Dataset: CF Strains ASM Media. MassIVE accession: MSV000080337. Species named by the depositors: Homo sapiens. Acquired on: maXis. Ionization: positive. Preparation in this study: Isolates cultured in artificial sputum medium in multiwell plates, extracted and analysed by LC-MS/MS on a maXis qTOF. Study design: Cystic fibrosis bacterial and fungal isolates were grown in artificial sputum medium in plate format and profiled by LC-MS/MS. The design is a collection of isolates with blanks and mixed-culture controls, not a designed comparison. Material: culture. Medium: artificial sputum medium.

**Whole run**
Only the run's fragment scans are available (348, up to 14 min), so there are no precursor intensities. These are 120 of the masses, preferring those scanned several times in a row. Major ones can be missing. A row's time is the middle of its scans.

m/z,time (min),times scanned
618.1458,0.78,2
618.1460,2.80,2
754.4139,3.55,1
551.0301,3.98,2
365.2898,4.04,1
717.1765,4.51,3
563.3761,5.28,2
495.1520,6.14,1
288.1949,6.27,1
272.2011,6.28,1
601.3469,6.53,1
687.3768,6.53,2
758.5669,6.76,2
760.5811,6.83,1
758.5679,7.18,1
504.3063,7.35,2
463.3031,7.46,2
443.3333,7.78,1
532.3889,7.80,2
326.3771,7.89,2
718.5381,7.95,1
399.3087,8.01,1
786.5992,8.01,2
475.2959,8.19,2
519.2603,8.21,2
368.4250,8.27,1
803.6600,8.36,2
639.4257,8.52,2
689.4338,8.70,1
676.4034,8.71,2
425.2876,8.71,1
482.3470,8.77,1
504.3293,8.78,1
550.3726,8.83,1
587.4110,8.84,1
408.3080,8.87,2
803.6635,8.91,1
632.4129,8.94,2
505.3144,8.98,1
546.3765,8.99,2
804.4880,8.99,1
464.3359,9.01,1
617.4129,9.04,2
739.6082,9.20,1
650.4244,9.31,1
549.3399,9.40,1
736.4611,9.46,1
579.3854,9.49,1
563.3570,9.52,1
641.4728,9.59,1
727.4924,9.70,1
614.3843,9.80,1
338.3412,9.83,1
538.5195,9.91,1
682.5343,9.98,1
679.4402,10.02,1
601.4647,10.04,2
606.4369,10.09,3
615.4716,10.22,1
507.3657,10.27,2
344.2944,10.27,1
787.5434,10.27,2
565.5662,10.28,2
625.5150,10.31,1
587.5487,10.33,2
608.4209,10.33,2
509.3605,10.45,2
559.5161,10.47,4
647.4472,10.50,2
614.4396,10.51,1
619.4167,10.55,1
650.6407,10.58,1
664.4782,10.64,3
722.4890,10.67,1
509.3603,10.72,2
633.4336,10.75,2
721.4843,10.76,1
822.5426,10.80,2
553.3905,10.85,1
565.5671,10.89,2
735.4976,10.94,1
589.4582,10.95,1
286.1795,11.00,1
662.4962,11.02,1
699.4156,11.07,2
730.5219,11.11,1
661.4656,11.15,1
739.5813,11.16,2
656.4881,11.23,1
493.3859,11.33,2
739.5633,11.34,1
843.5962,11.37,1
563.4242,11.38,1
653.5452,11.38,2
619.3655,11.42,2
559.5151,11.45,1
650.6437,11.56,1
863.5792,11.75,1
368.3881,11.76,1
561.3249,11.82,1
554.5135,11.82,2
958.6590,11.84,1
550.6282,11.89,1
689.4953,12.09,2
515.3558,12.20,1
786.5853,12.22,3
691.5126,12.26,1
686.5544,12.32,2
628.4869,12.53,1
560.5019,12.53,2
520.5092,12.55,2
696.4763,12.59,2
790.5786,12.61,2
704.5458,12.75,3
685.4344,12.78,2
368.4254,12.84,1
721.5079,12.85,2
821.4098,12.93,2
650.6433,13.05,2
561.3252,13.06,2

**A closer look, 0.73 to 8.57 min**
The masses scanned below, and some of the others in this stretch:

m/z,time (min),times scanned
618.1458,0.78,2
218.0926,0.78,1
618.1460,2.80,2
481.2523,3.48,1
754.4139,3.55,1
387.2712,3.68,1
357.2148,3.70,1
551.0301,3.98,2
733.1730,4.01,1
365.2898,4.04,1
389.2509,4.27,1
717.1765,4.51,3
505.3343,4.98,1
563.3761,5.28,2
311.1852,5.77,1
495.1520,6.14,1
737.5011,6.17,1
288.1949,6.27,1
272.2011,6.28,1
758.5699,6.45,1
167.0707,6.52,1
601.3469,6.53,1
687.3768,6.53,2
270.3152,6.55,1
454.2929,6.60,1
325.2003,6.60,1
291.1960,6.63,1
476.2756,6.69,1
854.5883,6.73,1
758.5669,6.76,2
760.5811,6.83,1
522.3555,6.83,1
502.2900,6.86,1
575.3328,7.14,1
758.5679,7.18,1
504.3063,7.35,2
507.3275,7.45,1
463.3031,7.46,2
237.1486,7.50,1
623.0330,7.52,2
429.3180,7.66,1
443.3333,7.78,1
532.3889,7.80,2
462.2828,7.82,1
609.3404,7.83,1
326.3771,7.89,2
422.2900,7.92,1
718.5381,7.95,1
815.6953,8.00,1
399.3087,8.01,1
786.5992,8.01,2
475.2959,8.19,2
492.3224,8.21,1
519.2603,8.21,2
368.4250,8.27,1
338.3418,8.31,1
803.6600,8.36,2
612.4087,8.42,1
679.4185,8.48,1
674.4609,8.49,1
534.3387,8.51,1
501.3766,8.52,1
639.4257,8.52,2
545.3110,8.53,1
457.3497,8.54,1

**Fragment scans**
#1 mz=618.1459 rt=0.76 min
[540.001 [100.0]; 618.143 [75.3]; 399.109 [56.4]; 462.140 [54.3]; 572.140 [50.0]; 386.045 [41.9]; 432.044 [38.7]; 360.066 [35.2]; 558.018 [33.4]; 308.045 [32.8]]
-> Losses from the precursor: CH2O2 to 572.140.

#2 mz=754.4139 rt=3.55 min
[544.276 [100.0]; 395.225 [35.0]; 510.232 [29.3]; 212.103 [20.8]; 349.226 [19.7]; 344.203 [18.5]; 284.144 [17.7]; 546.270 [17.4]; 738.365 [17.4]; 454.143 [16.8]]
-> No annotation.

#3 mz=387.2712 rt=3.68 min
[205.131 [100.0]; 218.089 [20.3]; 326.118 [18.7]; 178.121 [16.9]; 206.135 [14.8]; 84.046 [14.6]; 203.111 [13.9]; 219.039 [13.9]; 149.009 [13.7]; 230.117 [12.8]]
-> Tentative composition C20H36N4NaO2+. This scan alone may not settle the call.
Peak formulas, by exact mass: 205.131 C10H18N2NaO+ | 218.089 C9H13N3NaO2+ | 230.117 C12H17NNaO2+

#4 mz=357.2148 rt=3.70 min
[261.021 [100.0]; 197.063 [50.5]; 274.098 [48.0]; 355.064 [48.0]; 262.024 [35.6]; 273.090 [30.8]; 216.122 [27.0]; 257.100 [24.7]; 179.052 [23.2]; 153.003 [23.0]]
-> Unknown.

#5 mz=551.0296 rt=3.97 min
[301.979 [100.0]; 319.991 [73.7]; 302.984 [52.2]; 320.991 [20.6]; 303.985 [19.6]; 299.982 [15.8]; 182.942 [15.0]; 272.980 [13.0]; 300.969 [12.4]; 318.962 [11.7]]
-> Reads as inorganic or metal-containing ion. This scan alone may not settle the call.

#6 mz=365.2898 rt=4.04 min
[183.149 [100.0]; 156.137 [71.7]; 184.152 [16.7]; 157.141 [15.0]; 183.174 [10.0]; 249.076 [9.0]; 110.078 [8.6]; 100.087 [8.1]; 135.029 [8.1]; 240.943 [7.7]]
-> Tentative composition C20H37N4O2+. Another ion of the same compound would help confirm this.
Peak formulas, by exact mass: 100.087 C4H10N3+ | 156.137 C9H18NO+ | 183.149 C10H19N2O+ | 183.174 C12H23O+

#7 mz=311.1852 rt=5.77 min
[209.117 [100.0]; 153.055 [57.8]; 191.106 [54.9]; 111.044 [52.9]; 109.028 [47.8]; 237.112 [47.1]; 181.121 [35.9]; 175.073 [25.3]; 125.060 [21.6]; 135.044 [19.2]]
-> Tentative composition C17H27O5+.
Peak formulas, by exact mass: 109.028 C6H5O2+ | 111.044 C6H7O2+ | 125.060 C7H9O2+ | 135.044 C8H7O2+ | 153.055 C8H9O3+ | 181.121 C11H17O2+ | 191.106 C12H15O2+ | 209.117 C12H17O3+ | 237.112 C13H17O4+ loss of C4H10O

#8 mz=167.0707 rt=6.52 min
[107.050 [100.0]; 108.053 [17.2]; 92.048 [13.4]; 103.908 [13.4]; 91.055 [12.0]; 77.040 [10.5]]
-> C9H11O3+; most likely C9H10O3 as [M+H]+. No structure assigned.
Peak formulas, by exact mass: 91.055 C7H7+ loss of C2H4O3 | 107.050 C7H7O+ loss of C2H4O2
Candidates for C9H10O3 [M+H]+, with the chance of each: 3-(4-hydroxyphenyl)propionic acid, O=C(O)CCc1ccc(O)cc1 20% | methyl 4-hydroxyphenylacetate, COC(=O)Cc1ccc(O)cc1 10% | Methyl 2-(2-hydroxyphenyl)acetate, COC(=O)Cc1ccccc1O 4% | other 66%

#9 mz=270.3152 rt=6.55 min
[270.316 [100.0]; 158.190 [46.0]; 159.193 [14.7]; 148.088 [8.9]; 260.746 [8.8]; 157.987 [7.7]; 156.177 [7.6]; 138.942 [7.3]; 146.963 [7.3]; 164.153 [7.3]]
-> Tentative composition C18H40N+.

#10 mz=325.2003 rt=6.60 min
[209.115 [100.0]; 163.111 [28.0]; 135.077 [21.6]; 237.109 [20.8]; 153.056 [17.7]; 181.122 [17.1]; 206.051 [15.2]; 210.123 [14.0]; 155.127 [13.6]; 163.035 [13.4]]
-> Tentative composition C18H29O5+.

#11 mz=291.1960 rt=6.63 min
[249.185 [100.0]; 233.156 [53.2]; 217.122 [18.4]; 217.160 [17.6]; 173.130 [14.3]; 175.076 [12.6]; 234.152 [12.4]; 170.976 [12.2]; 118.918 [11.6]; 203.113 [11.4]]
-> Losses from the precursor: C2H2O to 249.185.

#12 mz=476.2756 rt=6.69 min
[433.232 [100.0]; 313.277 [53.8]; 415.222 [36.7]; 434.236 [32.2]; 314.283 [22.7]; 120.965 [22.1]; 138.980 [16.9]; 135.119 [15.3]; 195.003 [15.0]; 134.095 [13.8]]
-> Likely the lipid LPE 16:0 (C21H44NO7P, [M+Na]+).
Peak formulas, by exact mass: 134.095 C7H13NNa+ | 138.980 C2H4O5P+ | 195.003 C3H9NaO6P+ | 415.222 C19H37NaO6P+ loss of C2H7NO | 433.232 C19H39NaO7P+ loss of C2H5N

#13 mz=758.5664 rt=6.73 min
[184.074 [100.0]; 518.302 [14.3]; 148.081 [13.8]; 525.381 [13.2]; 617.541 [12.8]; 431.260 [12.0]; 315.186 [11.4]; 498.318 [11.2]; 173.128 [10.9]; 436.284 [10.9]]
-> Tentative composition C42H81NO8P+.
Peak formulas, by exact mass: 184.074 C5H15NO4P+ | 436.284 C21H43NO6P+ | 498.318 C23H49NO8P+

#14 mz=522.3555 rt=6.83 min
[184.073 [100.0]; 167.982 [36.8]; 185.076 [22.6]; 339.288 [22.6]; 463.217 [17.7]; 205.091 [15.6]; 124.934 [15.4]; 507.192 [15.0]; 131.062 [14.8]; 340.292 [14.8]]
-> Tentative composition C26H53NO7P+.

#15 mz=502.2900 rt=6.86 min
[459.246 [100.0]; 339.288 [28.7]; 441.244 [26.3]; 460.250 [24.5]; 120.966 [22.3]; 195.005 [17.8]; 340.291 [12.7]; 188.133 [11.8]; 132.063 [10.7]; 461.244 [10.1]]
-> A weak lead: LPE 18:1, C23H46NO7P, [M+Na]+.
Peak formulas, by exact mass: 459.246 C21H41NaO7P+ loss of C2H5N

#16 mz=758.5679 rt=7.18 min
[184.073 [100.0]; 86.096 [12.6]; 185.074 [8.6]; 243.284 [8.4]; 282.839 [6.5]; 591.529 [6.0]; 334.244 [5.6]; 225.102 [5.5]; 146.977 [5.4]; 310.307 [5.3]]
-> Likely the lipid PC 34:2 (C42H80NO8P, [M+H]+).
Peak formulas, by exact mass: 86.096 C5H12N+ | 184.073 C5H15NO4P+

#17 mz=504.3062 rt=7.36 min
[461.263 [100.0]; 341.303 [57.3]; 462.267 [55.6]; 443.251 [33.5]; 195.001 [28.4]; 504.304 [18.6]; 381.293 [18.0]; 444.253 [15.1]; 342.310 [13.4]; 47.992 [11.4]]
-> Likely the lipid LPE 18:0 (C23H48NO7P, [M+Na]+).
Peak formulas, by exact mass: 341.303 C21H41O3+ | 443.251 C21H41NaO6P+ loss of C2H7NO | 461.263 C21H43NaO7P+ loss of C2H5N | 504.304 C23H48NNaO7P+ precursor

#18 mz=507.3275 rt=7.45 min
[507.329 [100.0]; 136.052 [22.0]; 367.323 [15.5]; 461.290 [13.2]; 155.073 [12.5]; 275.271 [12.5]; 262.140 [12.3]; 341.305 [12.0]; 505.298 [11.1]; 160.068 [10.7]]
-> Tentative composition C27H48NaO7+. Another ion of the same compound would help confirm this.

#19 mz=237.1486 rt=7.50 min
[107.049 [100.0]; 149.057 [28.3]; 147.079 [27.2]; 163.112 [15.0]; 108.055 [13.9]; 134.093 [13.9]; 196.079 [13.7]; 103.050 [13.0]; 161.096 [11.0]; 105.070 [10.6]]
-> C14H21O3+; most likely C14H20O3 as [M+H]+. No structure assigned.
Peak formulas, by exact mass: 105.070 C8H9+ | 107.049 C7H7O+ | 147.079 C10H11O+ loss of C4H10O2 | 161.096 C11H13O+ loss of C3H8O2 | 163.112 C11H15O+ loss of C3H6O2
Candidates for C14H20O3 [M+H]+, with the chance of each: 5-hydroxy-1-(3-hydroxyphenyl)octan-3-one, CCCC(O)CC(=O)CCc1cccc(O)c1 14% | ethyl 6-(4-hydroxyphenyl)hexanoate, CCOC(=O)CCCCCc1ccc(O)cc1 7% | other 79%

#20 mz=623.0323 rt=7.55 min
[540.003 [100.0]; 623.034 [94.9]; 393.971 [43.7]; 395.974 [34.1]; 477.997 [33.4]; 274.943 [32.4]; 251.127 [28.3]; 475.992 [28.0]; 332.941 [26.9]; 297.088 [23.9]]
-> Unknown.

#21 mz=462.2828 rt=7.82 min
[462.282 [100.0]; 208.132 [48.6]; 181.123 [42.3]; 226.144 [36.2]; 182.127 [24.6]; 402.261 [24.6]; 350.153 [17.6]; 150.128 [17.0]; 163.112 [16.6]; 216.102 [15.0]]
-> Losses from the precursor: C2H4O2 to 402.261. Low-mass fragments fit 150.128 C10H16N+.

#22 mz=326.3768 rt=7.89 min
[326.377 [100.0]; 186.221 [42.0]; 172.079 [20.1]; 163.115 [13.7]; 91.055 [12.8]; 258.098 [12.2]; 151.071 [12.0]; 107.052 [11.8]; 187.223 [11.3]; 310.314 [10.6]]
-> [M]+ of C22H48N: Didecyl-dimethylammonium, CCCCCCCCCC[N+](C)(C)CCCCCCCCCC, or an isomer much like it.

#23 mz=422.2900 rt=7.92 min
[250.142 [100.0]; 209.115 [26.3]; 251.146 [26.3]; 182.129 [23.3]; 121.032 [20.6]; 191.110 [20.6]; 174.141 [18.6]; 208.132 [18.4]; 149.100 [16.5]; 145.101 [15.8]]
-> Tentative composition C24H40NO5+.
Peak formulas, by exact mass: 145.101 C11H13+ | 208.132 C12H18NO2+ | 250.142 C14H20NO3+

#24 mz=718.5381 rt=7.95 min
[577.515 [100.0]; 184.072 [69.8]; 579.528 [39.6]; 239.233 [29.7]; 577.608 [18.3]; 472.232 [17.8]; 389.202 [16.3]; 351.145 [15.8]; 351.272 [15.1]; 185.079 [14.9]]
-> Tentative composition C39H77NO8P+.
Peak formulas, by exact mass: 184.072 C5H15NO4P+

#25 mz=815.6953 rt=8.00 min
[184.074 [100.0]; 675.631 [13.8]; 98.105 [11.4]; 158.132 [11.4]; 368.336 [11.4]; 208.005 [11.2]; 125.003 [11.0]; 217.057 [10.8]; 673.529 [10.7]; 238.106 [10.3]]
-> Tentative composition C47H96N2O6P+.
Peak formulas, by exact mass: 184.074 C5H15NO4P+ | 217.057 C4H14N2O6P+ | 673.529 C37H74N2O6P+

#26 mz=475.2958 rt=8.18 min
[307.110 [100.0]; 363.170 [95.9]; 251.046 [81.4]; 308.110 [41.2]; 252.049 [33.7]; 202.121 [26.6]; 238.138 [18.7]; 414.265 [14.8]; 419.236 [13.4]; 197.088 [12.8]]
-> Tentative composition C28H44O4P+. This scan alone may not settle the call.
Peak formulas, by exact mass: 251.046 C12H12O4P+ | 307.110 C16H20O4P+ | 363.170 C20H28O4P+ | 419.236 C24H36O4P+ loss of C4H8
Candidates for C28H43O4P [M+H]+, with the chance of each: CC(C)(C)CC(C)(C)c1ccc(OP(=O)(O)Oc2ccc(C(C)(C)CC(C)(C)C)cc2)cc1 21% | bis(4-octylphenyl) hydrogen phosphate, CCCCCCCCc1ccc(OP(=O)(O)Oc2ccc(CCCCCCCC)cc2)cc1 5% | bis(4-tert-butylphenyl) 2-ethylhexyl phosphate, CCCCC(CC)COP(=O)(Oc1ccc(C(C)(C)C)cc1)Oc1ccc(C(C)(C)C)cc1 5% | bis(2,4-ditert-butylphenyl) hydrogen phosphate, CC(C)(C)c1ccc(OP(=O)(O)Oc2ccc(C(C)(C)C)cc2C(C)(C)C)c(C(C)(C)C)c1 4% | 2-hexyldecyl diphenyl phosphate, CCCCCCCCC(CCCCCC)COP(=O)(Oc1ccccc1)Oc1ccccc1 3% | other 62%

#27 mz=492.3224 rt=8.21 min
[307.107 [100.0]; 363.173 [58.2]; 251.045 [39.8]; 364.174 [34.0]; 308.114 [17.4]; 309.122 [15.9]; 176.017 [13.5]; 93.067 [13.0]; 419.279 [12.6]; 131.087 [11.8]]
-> Tentative composition C30H42N3O3+. This scan alone may not settle the call.
Peak formulas, by exact mass: 307.107 C18H15N2O3+ | 309.122 C18H17N2O3+ | 363.173 C22H23N2O3+

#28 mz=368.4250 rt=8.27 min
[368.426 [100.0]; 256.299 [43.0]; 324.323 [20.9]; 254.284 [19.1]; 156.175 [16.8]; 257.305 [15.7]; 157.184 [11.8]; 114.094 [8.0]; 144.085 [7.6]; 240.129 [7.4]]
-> C25H54N+; most likely C25H54N as [M]+. No structure assigned.

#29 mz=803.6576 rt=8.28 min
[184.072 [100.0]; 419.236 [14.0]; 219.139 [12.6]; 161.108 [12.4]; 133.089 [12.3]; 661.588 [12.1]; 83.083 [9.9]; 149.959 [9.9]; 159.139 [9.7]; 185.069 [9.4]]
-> Tentative composition C45H92N2O7P+.
Peak formulas, by exact mass: 149.959 C2HNO5P+ | 159.139 C9H19O2+ | 184.072 C5H15NO4P+ | 219.139 C14H19O2+ | 661.588 C39H82O5P+

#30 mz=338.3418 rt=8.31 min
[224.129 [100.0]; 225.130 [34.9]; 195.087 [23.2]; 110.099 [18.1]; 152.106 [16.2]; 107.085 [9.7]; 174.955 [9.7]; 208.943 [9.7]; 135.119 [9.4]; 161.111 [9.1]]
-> Low-mass fragments fit 107.085 C8H11+.

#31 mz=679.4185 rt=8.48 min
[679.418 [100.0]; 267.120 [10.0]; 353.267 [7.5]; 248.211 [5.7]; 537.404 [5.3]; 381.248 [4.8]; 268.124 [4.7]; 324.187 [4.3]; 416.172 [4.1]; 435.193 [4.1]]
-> Tentative composition C39H60NaO8+. Another ion of the same compound would help confirm this.
Peak formulas, by exact mass: 267.120 C12H20NaO5+ | 381.248 C18H37O8+ | 537.404 C37H54NaO+ | 679.418 C39H60NaO8+ precursor

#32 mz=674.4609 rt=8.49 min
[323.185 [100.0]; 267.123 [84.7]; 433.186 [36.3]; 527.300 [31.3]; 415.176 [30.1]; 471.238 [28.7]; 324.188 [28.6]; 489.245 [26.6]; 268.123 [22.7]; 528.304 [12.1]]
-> [M+NH4]+ of C39H60O8, probably CC(C)(C)c1cc(CCC(=O)OCC(CO)(CO)COC(=O)CCc2cc(C(C)(C)C)c(O)c(C(C)(C)C)c2)cc(C(C)(C)C)c1O.
Peak formulas, by exact mass: 267.123 C14H19O5+ | 323.185 C18H27O5+ | 433.186 C23H29O8+ | 489.245 C27H37O8+
Candidates for C39H60O8 [M+NH4]+, with the chance of each: CC(C)(C)c1cc(CCC(=O)OCC(CO)(CO)COC(=O)CCc2cc(C(C)(C)C)c(O)c(C(C)(C)C)c2)cc(C(C)(C)C)c1O 76% | other 24%

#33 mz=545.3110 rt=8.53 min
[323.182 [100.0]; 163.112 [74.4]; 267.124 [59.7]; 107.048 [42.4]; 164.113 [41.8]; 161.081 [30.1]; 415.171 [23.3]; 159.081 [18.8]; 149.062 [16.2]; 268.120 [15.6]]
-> Tentative composition C31H45O8+.
Peak formulas, by exact mass: 107.048 C7H7O+ | 159.081 C11H11O+ | 161.081 C7H13O4+ | 163.112 C11H15O+ | 267.124 C14H19O5+
Candidates for C31H44O8 [M+H]+, with the chance of each: CC(C)(C)c1cc(CCC(=O)OCC(CO)(CO)COC(=O)CCc2ccc(O)c(C(C)(C)C)c2)ccc1O 35% | other 65%

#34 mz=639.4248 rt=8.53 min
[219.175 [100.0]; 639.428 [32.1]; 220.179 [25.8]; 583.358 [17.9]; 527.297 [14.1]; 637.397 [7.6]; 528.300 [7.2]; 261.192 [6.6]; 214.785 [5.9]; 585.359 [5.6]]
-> Tentative composition C39H59O7+.
Peak formulas, by exact mass: 219.175 C15H23O+ | 527.297 C31H43O7+ | 583.358 C35H51O7+ loss of C4H8 | 639.428 C39H59O7+ precursor
Candidates, with the chance of each: CC(C)(C)c1cc(CCC(=O)OCC2(COC(=O)CCc3cc(C(C)(C)C)c(O)c(C(C)(C)C)c3)COC2)cc(C(C)(C)C)c1O as [M+H]+ 13% | CC(C)(C)c1cc(CCC(=O)OCC(CO)(CO)COC(=O)CCc2cc(C(C)(C)C)c(O)c(C(C)(C)C)c2)cc(C(C)(C)C)c1O as [M+H-H2O]+ 10% | other 77%

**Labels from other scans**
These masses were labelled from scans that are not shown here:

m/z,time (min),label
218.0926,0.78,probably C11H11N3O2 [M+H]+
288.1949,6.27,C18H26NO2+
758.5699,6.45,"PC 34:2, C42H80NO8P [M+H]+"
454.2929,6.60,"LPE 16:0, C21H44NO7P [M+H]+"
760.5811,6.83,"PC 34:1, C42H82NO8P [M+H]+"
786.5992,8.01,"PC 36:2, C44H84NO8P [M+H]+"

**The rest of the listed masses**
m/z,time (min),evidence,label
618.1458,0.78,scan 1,unassigned
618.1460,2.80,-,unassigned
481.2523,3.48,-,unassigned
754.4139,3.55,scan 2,unassigned
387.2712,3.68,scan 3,tentatively C20H36N4NaO2+
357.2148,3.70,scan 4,unassigned
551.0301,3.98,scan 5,probably an inorganic or metal-containing ion
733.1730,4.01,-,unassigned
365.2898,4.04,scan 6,tentatively C20H37N4O2+
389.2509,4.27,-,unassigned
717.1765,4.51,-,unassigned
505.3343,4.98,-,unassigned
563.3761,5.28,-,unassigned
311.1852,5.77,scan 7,tentatively C17H27O5+
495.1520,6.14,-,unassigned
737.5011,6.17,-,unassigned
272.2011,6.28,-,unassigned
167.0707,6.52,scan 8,probably C9H10O3 [M+H]+
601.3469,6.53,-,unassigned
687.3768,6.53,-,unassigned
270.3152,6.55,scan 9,tentatively C18H40N+
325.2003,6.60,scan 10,tentatively C18H29O5+
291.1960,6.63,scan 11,unassigned
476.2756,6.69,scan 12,"likely LPE 16:0, C21H44NO7P [M+Na]+"
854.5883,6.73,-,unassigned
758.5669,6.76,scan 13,tentatively C42H81NO8P+
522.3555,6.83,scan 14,tentatively C26H53NO7P+
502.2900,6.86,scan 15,"tentatively LPE 18:1, C23H46NO7P [M+Na]+"
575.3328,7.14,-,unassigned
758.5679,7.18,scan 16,"likely PC 34:2, C42H80NO8P [M+H]+"
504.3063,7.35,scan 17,"likely LPE 18:0, C23H48NO7P [M+Na]+"
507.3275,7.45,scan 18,tentatively C27H48NaO7+
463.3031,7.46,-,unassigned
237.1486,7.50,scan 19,probably C14H20O3 [M+H]+
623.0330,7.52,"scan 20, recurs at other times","unassigned (perhaps background, or a peak's tail)"
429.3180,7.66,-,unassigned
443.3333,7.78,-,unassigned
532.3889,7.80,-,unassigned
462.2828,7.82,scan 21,unassigned
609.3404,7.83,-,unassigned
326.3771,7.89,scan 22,"likely Didecyl-dimethylammonium or an isomer, C22H48N [M]+, usually a lab contaminant"
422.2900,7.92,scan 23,tentatively C24H40NO5+
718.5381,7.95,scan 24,tentatively C39H77NO8P+
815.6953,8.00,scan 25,tentatively C47H96N2O6P+
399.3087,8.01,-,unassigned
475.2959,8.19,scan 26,tentatively C28H44O4P+
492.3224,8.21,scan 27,tentatively C30H42N3O3+
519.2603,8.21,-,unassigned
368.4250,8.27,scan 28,probably C25H54N [M]+
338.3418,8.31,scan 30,unassigned
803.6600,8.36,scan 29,tentatively C45H92N2O7P+
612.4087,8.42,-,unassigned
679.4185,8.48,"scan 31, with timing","probably [M+Na]+ of the molecule that gives 674.4609 (C39H60O8), usually a lab contaminant"
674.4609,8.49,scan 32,"likely CC(C)(C)c1cc(CCC(=O)OCC(CO)(CO)COC(=O)CCc2cc(C(C)(C)C)c(O)c(C(C)(C)C)c2)cc(C(C)(C)C)c1O, C39H60O8 [M+NH4]+, usually a lab contaminant"
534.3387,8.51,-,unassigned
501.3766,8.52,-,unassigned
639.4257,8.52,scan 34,tentatively C39H59O7+
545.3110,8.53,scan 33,tentatively C31H45O8+
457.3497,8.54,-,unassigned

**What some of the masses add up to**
- At 8.49 min, 2 masses probably come from one molecule, likely CC(C)(C)c1cc(CCC(=O)OCC(CO)(CO)COC(=O)CCc2cc(C(C)(C)C)c(O)c(C(C)(C)C)c2)cc(C(C)(C)C)c1O (C39H60O8), usually a lab contaminant: 674.4609 [M+NH4]+ and 679.4185 [M+Na]+.